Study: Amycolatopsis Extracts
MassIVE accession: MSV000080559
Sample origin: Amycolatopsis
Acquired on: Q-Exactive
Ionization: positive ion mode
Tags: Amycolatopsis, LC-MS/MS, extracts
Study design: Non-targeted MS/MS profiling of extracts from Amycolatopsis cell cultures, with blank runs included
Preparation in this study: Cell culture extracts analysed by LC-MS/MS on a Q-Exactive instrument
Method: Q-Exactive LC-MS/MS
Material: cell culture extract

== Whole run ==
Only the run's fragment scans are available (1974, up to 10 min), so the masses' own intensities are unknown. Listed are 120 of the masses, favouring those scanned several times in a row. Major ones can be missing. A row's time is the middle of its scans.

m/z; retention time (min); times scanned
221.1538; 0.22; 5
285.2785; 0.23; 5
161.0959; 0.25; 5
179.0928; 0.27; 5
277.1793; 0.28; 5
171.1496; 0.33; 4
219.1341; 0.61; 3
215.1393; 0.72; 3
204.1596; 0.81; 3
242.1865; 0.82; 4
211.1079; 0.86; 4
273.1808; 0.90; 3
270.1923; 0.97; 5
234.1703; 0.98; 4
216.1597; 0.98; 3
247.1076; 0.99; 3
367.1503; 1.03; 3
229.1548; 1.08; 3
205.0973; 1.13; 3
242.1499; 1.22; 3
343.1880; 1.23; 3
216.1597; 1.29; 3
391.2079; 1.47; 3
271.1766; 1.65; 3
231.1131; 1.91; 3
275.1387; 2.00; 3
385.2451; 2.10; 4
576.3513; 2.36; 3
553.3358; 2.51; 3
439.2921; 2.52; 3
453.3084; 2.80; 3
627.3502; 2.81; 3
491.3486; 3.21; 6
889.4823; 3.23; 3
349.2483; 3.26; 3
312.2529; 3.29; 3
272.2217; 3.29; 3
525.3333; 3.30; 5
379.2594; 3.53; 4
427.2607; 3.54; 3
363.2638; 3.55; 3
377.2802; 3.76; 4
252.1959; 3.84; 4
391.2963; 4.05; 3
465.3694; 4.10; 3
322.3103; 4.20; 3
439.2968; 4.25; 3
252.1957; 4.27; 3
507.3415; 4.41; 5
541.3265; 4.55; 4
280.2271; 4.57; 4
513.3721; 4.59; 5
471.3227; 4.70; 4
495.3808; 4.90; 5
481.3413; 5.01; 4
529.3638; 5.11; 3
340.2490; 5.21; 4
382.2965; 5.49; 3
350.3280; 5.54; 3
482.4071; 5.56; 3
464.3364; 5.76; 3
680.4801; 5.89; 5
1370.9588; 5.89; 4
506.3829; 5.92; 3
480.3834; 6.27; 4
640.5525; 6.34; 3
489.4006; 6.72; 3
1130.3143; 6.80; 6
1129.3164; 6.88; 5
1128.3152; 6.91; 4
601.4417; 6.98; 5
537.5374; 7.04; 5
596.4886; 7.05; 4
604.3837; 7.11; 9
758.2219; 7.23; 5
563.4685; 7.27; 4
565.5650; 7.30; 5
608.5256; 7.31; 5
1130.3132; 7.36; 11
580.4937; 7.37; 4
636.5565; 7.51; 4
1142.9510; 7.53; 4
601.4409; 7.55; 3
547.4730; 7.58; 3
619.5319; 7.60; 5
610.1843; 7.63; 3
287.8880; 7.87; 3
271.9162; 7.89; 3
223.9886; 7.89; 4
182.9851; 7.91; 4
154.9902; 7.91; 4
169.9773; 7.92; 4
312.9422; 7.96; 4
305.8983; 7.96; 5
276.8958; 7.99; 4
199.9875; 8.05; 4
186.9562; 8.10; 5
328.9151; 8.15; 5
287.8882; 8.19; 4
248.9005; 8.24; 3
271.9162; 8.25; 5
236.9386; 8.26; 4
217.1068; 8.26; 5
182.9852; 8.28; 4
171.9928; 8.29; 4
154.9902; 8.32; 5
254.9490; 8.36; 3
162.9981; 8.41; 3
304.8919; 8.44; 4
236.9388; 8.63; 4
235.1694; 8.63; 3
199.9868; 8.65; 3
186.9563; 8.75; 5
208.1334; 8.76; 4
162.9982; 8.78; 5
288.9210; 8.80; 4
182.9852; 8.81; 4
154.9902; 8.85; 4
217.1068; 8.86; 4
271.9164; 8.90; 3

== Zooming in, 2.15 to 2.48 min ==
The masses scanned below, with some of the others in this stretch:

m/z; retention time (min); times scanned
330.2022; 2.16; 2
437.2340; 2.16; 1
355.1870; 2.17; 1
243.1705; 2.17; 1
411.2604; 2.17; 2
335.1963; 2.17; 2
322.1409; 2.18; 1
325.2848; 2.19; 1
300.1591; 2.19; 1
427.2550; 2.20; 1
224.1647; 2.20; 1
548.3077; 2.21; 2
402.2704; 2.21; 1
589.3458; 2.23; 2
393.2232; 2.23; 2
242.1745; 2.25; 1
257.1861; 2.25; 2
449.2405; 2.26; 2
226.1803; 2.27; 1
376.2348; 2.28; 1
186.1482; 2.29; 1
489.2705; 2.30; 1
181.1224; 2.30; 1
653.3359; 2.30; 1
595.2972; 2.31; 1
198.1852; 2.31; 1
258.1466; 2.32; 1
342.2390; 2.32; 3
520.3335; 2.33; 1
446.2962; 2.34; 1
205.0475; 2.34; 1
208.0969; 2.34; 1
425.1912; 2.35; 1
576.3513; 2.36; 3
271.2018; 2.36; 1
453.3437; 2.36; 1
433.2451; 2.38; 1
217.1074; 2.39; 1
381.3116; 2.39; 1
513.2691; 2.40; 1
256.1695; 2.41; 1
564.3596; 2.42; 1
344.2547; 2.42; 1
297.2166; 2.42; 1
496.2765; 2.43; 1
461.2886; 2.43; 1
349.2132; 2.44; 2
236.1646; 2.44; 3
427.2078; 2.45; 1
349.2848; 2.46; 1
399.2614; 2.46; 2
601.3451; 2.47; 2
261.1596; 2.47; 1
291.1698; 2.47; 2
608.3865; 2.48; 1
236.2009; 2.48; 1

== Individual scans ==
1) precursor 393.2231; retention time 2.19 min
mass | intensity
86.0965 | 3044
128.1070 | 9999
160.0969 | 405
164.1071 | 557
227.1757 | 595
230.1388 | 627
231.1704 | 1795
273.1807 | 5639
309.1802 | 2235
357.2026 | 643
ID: C17H33N2O8+; most likely C17H32N2O8 as [M+H]+. No structure assigned. Likely class: Carboxylic acids and derivatives.
Peaks:
  357.2026 C17H29N2O6+ loss of 2 H2O
  309.1802 C16H25N2O4+
  273.1807 C13H25N2O4+
  231.1704 C11H23N2O3+
  230.1388 C11H20NO4+
  227.1757 C12H23N2O2+
  164.1071 C10H14NO+
  160.0969 C7H14NO3+
  128.1070 C7H14NO+
  86.0965 C5H12N+

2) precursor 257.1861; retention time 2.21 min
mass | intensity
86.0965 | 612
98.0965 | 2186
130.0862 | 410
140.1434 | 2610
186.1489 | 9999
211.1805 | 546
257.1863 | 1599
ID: C13H25N2O3+; most likely C13H24N2O3 as [M+H]+. No structure assigned.
Peaks:
  257.1863 C13H25N2O3+ (precursor)
  211.1805 C12H23N2O+ loss of CH2O2
  186.1489 C10H20NO2+ loss of C3H5NO
  140.1434 C9H18N+
  130.0862 C6H12NO2+
  98.0965 C6H12N+
  86.0965 C5H12N+

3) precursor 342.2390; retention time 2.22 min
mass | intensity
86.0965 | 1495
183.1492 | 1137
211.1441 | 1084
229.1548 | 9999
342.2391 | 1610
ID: Neutral formula C17H31N3O4 ([M+H]+); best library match diprotin A, SMILES N(C(=O)C1CCCN1C(=O)C(N)C(C)CC)C(C(=O)O)C(C)CC. Stereochemistry is not determined.
Peaks:
  342.2391 C17H32N3O4+ (precursor)
  229.1548 C11H21N2O3+
  211.1441 C11H19N2O2+
  183.1492 C10H19N2O+
  86.0965 C5H12N+

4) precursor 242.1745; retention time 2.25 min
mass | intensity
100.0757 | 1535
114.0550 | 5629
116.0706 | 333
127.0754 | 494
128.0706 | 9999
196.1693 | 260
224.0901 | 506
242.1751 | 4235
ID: C13H24NO3+; most likely C13H23NO3 as [M+H]+. No structure assigned.
Chance of each structure for C13H23NO3 [M+H]+:
  CCCCCC=CCN1CC(O)CC1C(=O)O (in silico), p=0.16
  not listed, p=0.84
Peaks:
  242.1751 C13H24NO3+ (precursor)
  128.0706 C6H10NO2+
  127.0754 C7H11O2+
  114.0550 C5H8NO2+
  100.0757 C5H10NO+

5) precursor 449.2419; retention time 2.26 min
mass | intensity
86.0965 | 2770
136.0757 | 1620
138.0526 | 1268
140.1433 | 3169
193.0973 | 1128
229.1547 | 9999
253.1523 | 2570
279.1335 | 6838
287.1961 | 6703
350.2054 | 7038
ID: C22H33N4O6+; most likely C22H32N4O6 as [M+H]+. No structure assigned.
Peaks:
  287.1961 C14H27N2O4+
  279.1335 C14H19N2O4+
  229.1547 C11H21N2O3+
  193.0973 C10H13N2O2+
  140.1433 C9H18N+
  136.0757 C8H10NO+
  86.0965 C5H12N+

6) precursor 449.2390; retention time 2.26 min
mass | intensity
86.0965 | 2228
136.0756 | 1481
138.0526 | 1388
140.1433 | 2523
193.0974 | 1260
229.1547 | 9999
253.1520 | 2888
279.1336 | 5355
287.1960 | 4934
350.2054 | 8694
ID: C22H33N4O6+; most likely C22H32N4O6 as [M+H]+. No structure assigned.
Peaks:
  287.1960 C14H27N2O4+
  279.1336 C14H19N2O4+
  229.1547 C11H21N2O3+
  193.0974 C10H13N2O2+
  140.1433 C9H18N+
  136.0756 C8H10NO+
  86.0965 C5H12N+

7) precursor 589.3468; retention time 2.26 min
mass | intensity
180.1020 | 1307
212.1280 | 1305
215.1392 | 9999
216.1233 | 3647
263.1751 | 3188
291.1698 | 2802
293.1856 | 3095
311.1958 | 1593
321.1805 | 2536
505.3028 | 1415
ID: Unassigned.

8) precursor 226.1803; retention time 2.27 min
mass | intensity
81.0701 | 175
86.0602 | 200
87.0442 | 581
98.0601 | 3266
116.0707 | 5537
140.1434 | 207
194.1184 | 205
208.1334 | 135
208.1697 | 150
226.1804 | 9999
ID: Ion formula C13H24NO2+; adduct and structure open.
Chance of each structure for C13H23NO2 [M+H]+:
  CC(C)(C)C1=CCN(CCCC(=O)O)CC1 (in silico), p=0.13
  not listed, p=0.87
Peaks:
  226.1804 C13H24NO2+ (precursor)
  116.0707 C5H10NO2+
  98.0601 C5H8NO+
  87.0442 C4H7O2+

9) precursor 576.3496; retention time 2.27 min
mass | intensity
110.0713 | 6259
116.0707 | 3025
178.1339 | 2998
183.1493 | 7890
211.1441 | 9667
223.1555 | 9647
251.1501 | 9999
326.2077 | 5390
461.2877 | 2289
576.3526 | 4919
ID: C28H46N7O6+; most likely C28H45N7O6 as [M+H]+. No structure assigned. Likely class: Polypeptides.
Peaks:
  576.3526 C28H46N7O6+ (precursor)
  223.1555 C11H19N4O+
  211.1441 C11H19N2O2+
  183.1493 C10H19N2O+
  178.1339 C10H16N3+
  116.0707 C5H10NO2+
  110.0713 C5H8N3+

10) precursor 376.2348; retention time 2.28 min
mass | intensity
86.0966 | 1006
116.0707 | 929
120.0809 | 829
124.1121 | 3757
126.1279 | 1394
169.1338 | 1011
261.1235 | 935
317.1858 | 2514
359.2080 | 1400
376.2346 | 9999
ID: C19H30N5O3+; most likely C19H29N5O3 as [M+H]+. No structure assigned.
Peaks:
  376.2346 C19H30N5O3+ (precursor)
  359.2080 C19H27N4O3+ loss of NH3
  317.1858 C18H25N2O3+ loss of CH5N3
  261.1235 C14H17N2O3+
  169.1338 C9H17N2O+
  126.1279 C8H16N+
  124.1121 C8H14N+
  120.0809 C8H10N+
  116.0707 C5H10NO2+
  86.0966 C5H12N+

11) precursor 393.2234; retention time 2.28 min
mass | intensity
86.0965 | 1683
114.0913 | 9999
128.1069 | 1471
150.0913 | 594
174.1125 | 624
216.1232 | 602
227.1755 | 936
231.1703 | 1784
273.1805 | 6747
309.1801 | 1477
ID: C17H33N2O8+; most likely C17H32N2O8 as [M+H]+. No structure assigned.
Peaks:
  309.1801 C16H25N2O4+
  273.1805 C13H25N2O4+
  231.1703 C11H23N2O3+
  227.1755 C12H23N2O2+
  216.1232 C10H18NO4+
  174.1125 C8H16NO3+
  150.0913 C9H12NO+
  128.1069 C7H14NO+
  114.0913 C6H12NO+
  86.0965 C5H12N+

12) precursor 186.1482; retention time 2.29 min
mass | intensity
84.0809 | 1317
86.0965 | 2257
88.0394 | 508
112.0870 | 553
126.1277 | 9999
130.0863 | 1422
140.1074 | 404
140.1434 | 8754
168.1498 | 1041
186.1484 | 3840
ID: C10H20NO2+; most likely C10H19NO2 as [M+H]+. No structure assigned. Likely class: Carboxylic acids and derivatives.
Peaks:
  186.1484 C10H20NO2+ (precursor)
  140.1434 C9H18N+ loss of CH2O2
  140.1074 C8H14NO+ loss of C2H6O
  130.0863 C6H12NO2+ loss of C4H8
  126.1277 C8H16N+ loss of C2H4O2
  88.0394 C3H6NO2+ loss of C7H14
  86.0965 C5H12N+
  84.0809 C5H10N+

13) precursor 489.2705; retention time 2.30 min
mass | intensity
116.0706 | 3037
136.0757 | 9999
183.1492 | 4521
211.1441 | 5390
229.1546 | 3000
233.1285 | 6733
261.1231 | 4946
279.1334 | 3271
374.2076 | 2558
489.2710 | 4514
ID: [M+H]+ of C25H36N4O6; a weak lead is CC(C)CC(N)C(=O)N1CCCC1C(=O)NC(Cc1ccc(O)cc1)C(=O)N1CCCC1C(=O)O or something close to it. Likely class: Polypeptides.
Chance of each structure for C25H36N4O6 [M+H]+:
  CC(C)CC(N)C(=O)N1CCCC1C(=O)NC(Cc1ccc(O)cc1)C(=O)N1CCCC1C(=O)O, p=0.34
  CCC(C)C(N)C(=O)N1CCCC1C(=O)NC(Cc1ccc(O)cc1)C(=O)N1CCCC1C(=O)O (in silico), p=0.06
  not listed, p=0.60
Peaks:
  489.2710 C25H37N4O6+ (precursor)
  374.2076 C20H28N3O4+
  279.1334 C14H19N2O4+
  261.1231 C14H17N2O3+
  233.1285 C13H17N2O2+
  229.1546 C11H21N2O3+
  211.1441 C11H19N2O2+
  183.1492 C10H19N2O+
  136.0757 C8H10NO+
  116.0706 C5H10NO2+

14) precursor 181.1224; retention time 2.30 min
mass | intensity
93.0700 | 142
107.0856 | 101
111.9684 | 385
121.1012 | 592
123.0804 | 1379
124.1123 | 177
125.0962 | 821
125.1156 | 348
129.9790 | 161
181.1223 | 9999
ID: C11H17O2+; most likely C11H16O2 as [M+H]+. No structure assigned.
Chance of each structure for C11H16O2 [M+H]+:
  4-ethenyl-2,2,4-trimethylcyclohexane-1,3-dione, C=CC1(C)CCC(=O)C(C)(C)C1=O, p=0.05
  4-[(Z)-hex-1-enyl]-2-methyl-2H-furan-5-one, CCCCC=CC1=CC(C)OC1=O, p=0.04
  6-acetyl-3,5,5-trimethylcyclohex-2-en-1-one, CC(=O)C1C(=O)C=C(C)CC1(C)C, p=0.04
  not listed, p=0.87
Peaks:
  181.1223 C11H17O2+ (precursor)
  125.0962 C8H13O+ loss of C3H4O
  123.0804 C8H11O+ loss of C3H6O
  121.1012 C9H13+ loss of C2H4O2
  107.0856 C8H11+ loss of C3H6O2
  93.0700 C7H9+ loss of C4H8O2

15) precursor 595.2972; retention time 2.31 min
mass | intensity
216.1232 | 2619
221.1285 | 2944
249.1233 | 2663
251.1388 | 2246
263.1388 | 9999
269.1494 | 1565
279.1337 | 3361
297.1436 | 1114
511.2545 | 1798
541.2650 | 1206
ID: Neutral losses: 3 H2O to 541.2650. Ranked ion formulas (unconfirmed): C28H43N4O10+ 0.21.

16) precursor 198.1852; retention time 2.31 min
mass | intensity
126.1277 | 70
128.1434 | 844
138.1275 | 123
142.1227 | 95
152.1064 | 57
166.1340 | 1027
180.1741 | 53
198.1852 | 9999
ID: C12H24NO+; most likely C12H23NO as [M+H]+. No structure assigned.

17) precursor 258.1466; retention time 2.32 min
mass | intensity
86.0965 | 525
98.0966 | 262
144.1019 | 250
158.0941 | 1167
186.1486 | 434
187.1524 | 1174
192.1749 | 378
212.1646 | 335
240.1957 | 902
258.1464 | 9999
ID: Fragments with one fitting formula: 98.0966 C6H12N+, 86.0965 C5H12N+.

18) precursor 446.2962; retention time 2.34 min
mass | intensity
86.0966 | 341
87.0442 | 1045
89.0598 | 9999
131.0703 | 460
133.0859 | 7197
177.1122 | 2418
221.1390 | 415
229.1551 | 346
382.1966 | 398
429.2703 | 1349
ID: C19H44NO10+; most likely C19H40O10 as [M+NH4]+. No structure assigned.
Chance of each structure for C19H40O10 [M+NH4]+:
  CC(O)COCCOCCOCCOCCOCCOCCOCCOCCO, p=0.27
  CC(CO)OCCOCCOCCOCCOCCOCCOCCOCCO (in silico), p=0.09
  nonaethylene glycol monomethyl ether, COCCOCCOCCOCCOCCOCCOCCOCCOCCO, p=0.07
  OCCCOCCOCCOCCOCCOCCOCCOCCOCCO (in silico), p=0.04
  not listed, p=0.53
Peaks:
  429.2703 C19H41O10+ loss of NH3
  221.1390 C10H21O5+
  177.1122 C8H17O4+
  133.0859 C6H13O3+
  131.0703 C6H11O3+
  89.0598 C4H9O2+
  87.0442 C4H7O2+

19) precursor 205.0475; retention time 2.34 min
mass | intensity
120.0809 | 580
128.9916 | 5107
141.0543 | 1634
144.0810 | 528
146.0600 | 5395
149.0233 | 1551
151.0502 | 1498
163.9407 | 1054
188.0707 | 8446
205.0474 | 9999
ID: Best ion formula, uncertain: C9H10NaO4+. This ion alone may not settle the call.

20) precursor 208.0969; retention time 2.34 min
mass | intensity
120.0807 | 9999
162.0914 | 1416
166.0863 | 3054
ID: Neutral formula C11H13NO3 ([M+H]+); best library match N-acetylphenylalanine, SMILES CC(O)=NC(Cc1ccccc1)C(=O)O.
Peaks:
  166.0863 C9H12NO2+ loss of C2H2O
  162.0914 C10H12NO+ loss of CH2O2
  120.0807 C8H10N+ phenylalanine immonium

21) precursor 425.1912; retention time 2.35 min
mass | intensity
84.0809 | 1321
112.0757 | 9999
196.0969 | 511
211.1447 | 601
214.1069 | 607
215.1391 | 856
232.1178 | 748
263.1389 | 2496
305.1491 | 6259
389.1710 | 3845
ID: C20H29N2O8+; most likely C20H28N2O8 as [M+H]+. No structure assigned. Likely class: Carboxylic acids and derivatives.
Peaks:
  389.1710 C20H25N2O6+ loss of 2 H2O
  305.1491 C16H21N2O4+
  263.1389 C14H19N2O3+
  232.1178 C10H18NO5+
  215.1391 C10H19N2O3+
  214.1069 C10H16NO4+
  211.1447 C11H19N2O2+
  196.0969 C10H14NO3+
  112.0757 C6H10NO+
  84.0809 C5H10N+

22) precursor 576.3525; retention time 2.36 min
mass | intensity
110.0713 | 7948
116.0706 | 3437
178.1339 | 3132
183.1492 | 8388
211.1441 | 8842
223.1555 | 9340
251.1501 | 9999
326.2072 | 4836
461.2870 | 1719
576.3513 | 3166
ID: C28H46N7O6+; most likely C28H45N7O6 as [M+H]+. No structure assigned. Likely class: Polypeptides.
Peaks:
  576.3513 C28H46N7O6+ (precursor)
  461.2870 C23H37N6O4+
  223.1555 C11H19N4O+
  211.1441 C11H19N2O2+
  183.1492 C10H19N2O+
  178.1339 C10H16N3+
  116.0706 C5H10NO2+
  110.0713 C5H8N3+

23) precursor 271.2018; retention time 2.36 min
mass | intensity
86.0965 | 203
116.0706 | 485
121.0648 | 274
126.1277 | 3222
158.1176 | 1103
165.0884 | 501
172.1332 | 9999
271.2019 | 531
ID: C14H27N2O3+; most likely C14H26N2O3 as [M+H]+. No structure assigned.
Peaks:
  271.2019 C14H27N2O3+ (precursor)
  172.1332 C9H18NO2+ loss of C5H9NO
  158.1176 C8H16NO2+
  126.1277 C8H16N+
  116.0706 C5H10NO2+

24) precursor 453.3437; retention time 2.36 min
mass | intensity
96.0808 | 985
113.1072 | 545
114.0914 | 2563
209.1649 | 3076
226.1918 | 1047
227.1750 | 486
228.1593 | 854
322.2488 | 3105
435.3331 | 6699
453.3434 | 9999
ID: Ion formula C24H45N4O4+; adduct and structure open.
Peaks:
  453.3434 C24H45N4O4+ (precursor)
  435.3331 C24H43N4O3+ loss of H2O
  322.2488 C18H32N3O2+
  228.1593 C12H22NO3+
  227.1750 C12H23N2O2+
  226.1918 C12H24N3O+
  209.1649 C12H21N2O+
  114.0914 C6H12NO+
  113.1072 C6H13N2+
  96.0808 C6H10N+

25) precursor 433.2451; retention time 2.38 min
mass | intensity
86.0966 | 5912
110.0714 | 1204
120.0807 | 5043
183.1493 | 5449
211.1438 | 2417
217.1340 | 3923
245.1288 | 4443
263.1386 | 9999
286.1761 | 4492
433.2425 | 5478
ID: C22H33N4O5+; most likely C22H32N4O5 as [M+H]+. No structure assigned. Likely class: Polypeptides.
Chance of each structure for C22H32N4O5 [M+H]+:
  CC(C)CC(NC(=O)C1CCCN1C(=O)C(N)Cc1ccccc1)C(=O)NCC(=O)O (in silico), p=0.08
  CCC(C)C(NC(=O)C1CCCN1C(=O)C(N)Cc1ccccc1)C(=O)NCC(=O)O (in silico), p=0.03
  not listed, p=0.89
Peaks:
  433.2425 C22H33N4O5+ (precursor)
  286.1761 C13H24N3O4+
  263.1386 C14H19N2O3+
  245.1288 C14H17N2O2+
  217.1340 C13H17N2O+
  211.1438 C11H19N2O2+
  183.1493 C10H19N2O+
  120.0807 C8H10N+
  110.0714 C5H8N3+
  86.0966 C5H12N+

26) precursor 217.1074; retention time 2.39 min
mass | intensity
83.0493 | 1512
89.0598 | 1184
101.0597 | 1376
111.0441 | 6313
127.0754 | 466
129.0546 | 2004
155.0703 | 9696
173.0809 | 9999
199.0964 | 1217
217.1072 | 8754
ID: [M+H]+ of C10H16O5; a weak lead is Lactone G (AA-DEG), O=C1CCCCC(=O)OCCOCCO1 or something close to it.
Chance of each structure for C10H16O5 [M+H]+:
  Lactone G (AA-DEG), O=C1CCCCC(=O)OCCOCCO1, p=0.39
  not listed, p=0.61
Peaks:
  217.1072 C10H17O5+ (precursor)
  199.0964 C10H15O4+ loss of H2O
  173.0809 C8H13O4+ loss of C2H4O
  155.0703 C8H11O3+ loss of C2H6O2
  129.0546 C6H9O3+ loss of C4H8O2
  127.0754 C7H11O2+ loss of C3H6O3
  111.0441 C6H7O2+
  101.0597 C5H9O2+
  89.0598 C4H9O2+
  83.0493 C5H7O+

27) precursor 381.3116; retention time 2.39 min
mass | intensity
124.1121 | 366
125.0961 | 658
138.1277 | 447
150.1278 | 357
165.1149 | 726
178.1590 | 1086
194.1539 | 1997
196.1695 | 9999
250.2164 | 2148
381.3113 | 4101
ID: C22H41N2O3+; most likely C22H40N2O3 as [M+H]+. No structure assigned.
Chance of each structure for C22H40N2O3 [M+H]+:
  12-(heptanoylamino)-N-(2-oxopropyl)dodec-7-enamide, CCCCCCC(=O)NCCCCC=CCCCCCC(=O)NCC(C)=O, p=0.05
  CC(C)OCC12CCCN1C(COCC1CCN(C(=O)C(C)C)CC1)CC2, p=0.03
  6-pyrrolidin-1-ylhexanoyl 8-pyrrolidin-1-yloctanoate, O=C(CCCCCCCN1CCCC1)OC(=O)CCCCCN1CCCC1, p=0.03
  not listed, p=0.89
Peaks:
  381.3113 C22H41N2O3+ (precursor)
  250.2164 C16H28NO+
  196.1695 C12H22NO+
  194.1539 C12H20NO+
  178.1590 C12H20N+
  138.1277 C9H16N+
  125.0961 C8H13O+

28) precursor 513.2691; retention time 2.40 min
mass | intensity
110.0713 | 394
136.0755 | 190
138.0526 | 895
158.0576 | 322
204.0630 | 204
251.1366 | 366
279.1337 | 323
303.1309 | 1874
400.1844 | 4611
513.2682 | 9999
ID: C25H38N4NaO6+; most likely C25H38N4O6 as [M+Na]+. No structure assigned.
Chance of each structure for C25H38N4O6 [M+Na]+:
  tyrosyl-l-valyl-l-prolyl-l-leucine, CC(C)CC(NC(=O)C1CCCN1C(=O)C(NC(=O)C(N)Cc1ccc(O)cc1)C(C)C)C(=O)O, p=0.20
  CCC(C)C(NC(=O)C1CCCN1C(=O)C(NC(=O)C(N)Cc1ccc(O)cc1)C(C)C)C(=O)O (in silico), p=0.03
  not listed, p=0.77
Peaks:
  513.2682 C25H38N4NaO6+ (precursor)
  400.1844 C19H27N3NaO5+
  279.1337 C14H19N2O4+
  204.0630 C9H11NNaO3+
  158.0576 C8H9NNaO+
  138.0526 C5H9NNaO2+
  136.0755 C8H10NO+
  110.0713 C5H8N3+

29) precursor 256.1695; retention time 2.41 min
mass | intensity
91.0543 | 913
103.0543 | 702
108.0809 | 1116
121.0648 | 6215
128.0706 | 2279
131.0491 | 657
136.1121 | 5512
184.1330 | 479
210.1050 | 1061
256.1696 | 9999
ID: Ion formula C17H22NO+; adduct and structure open.
Peaks:
  256.1696 C17H22NO+ (precursor)
  210.1050 C15H14O+•
  136.1121 C9H14N+
  131.0491 C9H7O+
  121.0648 C8H9O+
  108.0809 C7H10N+
  103.0543 C8H7+
  91.0543 C7H7+

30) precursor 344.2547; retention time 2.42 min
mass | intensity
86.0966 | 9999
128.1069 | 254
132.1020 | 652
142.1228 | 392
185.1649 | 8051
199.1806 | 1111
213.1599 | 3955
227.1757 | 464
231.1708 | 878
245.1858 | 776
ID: [M+H]+ of C17H33N3O4; a weak lead is Val-Leu-Ile, CCC(C)C(NC(=O)C(CC(C)C)NC(=O)C(N)C(C)C)C(=O)O or something close to it. Likely class: Polypeptides.
Peaks:
  245.1858 C12H25N2O3+ loss of C5H9NO
  231.1708 C11H23N2O3+
  227.1757 C12H23N2O2+
  213.1599 C11H21N2O2+
  199.1806 C11H23N2O+
  185.1649 C10H21N2O+
  132.1020 C6H14NO2+
  86.0966 C5H12N+

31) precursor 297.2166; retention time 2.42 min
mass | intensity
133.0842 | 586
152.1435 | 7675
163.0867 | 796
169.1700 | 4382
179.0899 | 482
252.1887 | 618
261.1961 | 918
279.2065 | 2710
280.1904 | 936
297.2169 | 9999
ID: Ion formula C16H29N2O3+; adduct and structure open.
Chance of each structure for C16H28N2O3 [M+H]+:
  O=C(O)CCCCC(=O)NCC1CCCN2CCCCC12, p=0.10
  not listed, p=0.90
Peaks:
  297.2169 C16H29N2O3+ (precursor)
  280.1904 C16H26NO3+ loss of NH3
  279.2065 C16H27N2O2+ loss of H2O
  261.1961 C16H25N2O+ loss of 2 H2O
  169.1700 C10H21N2+
  163.0867 C9H11N2O+
  152.1435 C10H18N+

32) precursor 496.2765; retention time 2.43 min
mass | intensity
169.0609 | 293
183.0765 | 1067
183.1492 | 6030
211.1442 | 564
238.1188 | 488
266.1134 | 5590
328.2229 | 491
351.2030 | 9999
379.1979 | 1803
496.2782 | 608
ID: C23H38N5O7+; most likely C23H37N5O7 as [M+H]+. No structure assigned.
Chance of each structure for C23H37N5O7 [M+H]+:
  CCC(C)C(NC(=O)C1CCCN1C(=O)CNC(=O)C1CCC(=O)N1)C(=O)NC(C(=O)O)C(C)C (in silico), p=0.15
  CC(C)CC(NC(=O)C1CCCN1C(=O)CNC(=O)C1CCC(=O)N1)C(=O)NC(C(=O)O)C(C)C (in silico), p=0.04
  not listed, p=0.81
Peaks:
  496.2782 C23H38N5O7+ (precursor)
  379.1979 C18H27N4O5+
  351.2030 C17H27N4O4+
  328.2229 C16H30N3O4+
  266.1134 C12H16N3O4+
  238.1188 C11H16N3O3+
  211.1442 C11H19N2O2+
  183.1492 C10H19N2O+
  183.0765 C8H11N2O3+

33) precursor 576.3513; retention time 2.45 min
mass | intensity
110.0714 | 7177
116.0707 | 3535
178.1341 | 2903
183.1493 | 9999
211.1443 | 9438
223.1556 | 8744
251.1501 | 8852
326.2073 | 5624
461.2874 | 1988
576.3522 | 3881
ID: C28H46N7O6+; most likely C28H45N7O6 as [M+H]+. No structure assigned.
Peaks:
  576.3522 C28H46N7O6+ (precursor)
  223.1556 C11H19N4O+
  211.1443 C11H19N2O2+
  183.1493 C10H19N2O+
  178.1341 C10H16N3+
  116.0707 C5H10NO2+
  110.0714 C5H8N3+

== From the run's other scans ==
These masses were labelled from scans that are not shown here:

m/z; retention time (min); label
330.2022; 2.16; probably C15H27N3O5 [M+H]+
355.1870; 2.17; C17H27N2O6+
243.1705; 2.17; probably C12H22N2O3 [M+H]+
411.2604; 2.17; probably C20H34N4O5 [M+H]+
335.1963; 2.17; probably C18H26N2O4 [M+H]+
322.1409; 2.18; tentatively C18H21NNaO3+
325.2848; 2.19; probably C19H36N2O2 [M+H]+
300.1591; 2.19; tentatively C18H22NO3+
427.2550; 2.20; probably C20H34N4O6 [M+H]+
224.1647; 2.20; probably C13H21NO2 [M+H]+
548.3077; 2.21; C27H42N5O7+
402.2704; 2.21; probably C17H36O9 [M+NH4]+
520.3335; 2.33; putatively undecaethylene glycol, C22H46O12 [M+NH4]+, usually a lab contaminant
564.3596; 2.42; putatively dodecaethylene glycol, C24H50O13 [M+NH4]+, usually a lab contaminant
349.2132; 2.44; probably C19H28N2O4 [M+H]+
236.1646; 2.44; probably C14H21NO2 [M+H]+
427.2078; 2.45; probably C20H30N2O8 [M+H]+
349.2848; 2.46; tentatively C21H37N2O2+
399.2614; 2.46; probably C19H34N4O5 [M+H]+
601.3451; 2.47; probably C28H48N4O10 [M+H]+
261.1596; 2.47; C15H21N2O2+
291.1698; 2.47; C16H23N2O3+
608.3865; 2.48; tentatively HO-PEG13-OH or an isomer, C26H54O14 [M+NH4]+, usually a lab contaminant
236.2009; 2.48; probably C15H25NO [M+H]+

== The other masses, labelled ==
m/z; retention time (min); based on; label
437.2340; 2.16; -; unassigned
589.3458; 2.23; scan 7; unassigned
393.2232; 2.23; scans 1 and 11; probably C17H32N2O8 [M+H]+
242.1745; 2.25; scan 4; probably C13H23NO3 [M+H]+
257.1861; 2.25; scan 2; probably C13H24N2O3 [M+H]+
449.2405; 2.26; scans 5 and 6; probably C22H32N4O6 [M+H]+
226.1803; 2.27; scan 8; C13H24NO2+
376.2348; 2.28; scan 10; probably C19H29N5O3 [M+H]+
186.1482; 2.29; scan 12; probably C10H19NO2 [M+H]+
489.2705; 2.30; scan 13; tentatively CC(C)CC(N)C(=O)N1CCCC1C(=O)NC(Cc1ccc(O)cc1)C(=O)N1CCCC1C(=O)O or an isomer, C25H36N4O6 [M+H]+
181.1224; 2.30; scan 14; probably C11H16O2 [M+H]+
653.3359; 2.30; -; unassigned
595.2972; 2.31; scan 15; unassigned
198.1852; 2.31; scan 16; probably C12H23NO [M+H]+
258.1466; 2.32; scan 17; unassigned
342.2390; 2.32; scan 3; putatively diprotin A or an isomer, C17H31N3O4 [M+H]+
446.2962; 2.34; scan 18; probably C19H40O10 [M+NH4]+
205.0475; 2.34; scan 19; tentatively C9H10NaO4+
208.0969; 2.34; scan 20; putatively N-acetylphenylalanine, C11H13NO3 [M+H]+
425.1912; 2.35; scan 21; probably C20H28N2O8 [M+H]+
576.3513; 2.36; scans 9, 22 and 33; probably C28H45N7O6 [M+H]+
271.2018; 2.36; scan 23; probably C14H26N2O3 [M+H]+
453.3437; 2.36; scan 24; C24H45N4O4+
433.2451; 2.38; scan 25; probably C22H32N4O5 [M+H]+
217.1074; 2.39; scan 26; tentatively Lactone G (AA-DEG) or an isomer, C10H16O5 [M+H]+, usually a lab contaminant
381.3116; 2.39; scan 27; probably C22H40N2O3 [M+H]+
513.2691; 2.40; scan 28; probably C25H38N4O6 [M+Na]+
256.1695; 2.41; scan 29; C17H22NO+
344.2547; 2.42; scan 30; tentatively Val-Leu-Ile or an isomer, C17H33N3O4 [M+H]+
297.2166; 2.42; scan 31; C16H29N2O3+
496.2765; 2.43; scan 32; probably C23H37N5O7 [M+H]+
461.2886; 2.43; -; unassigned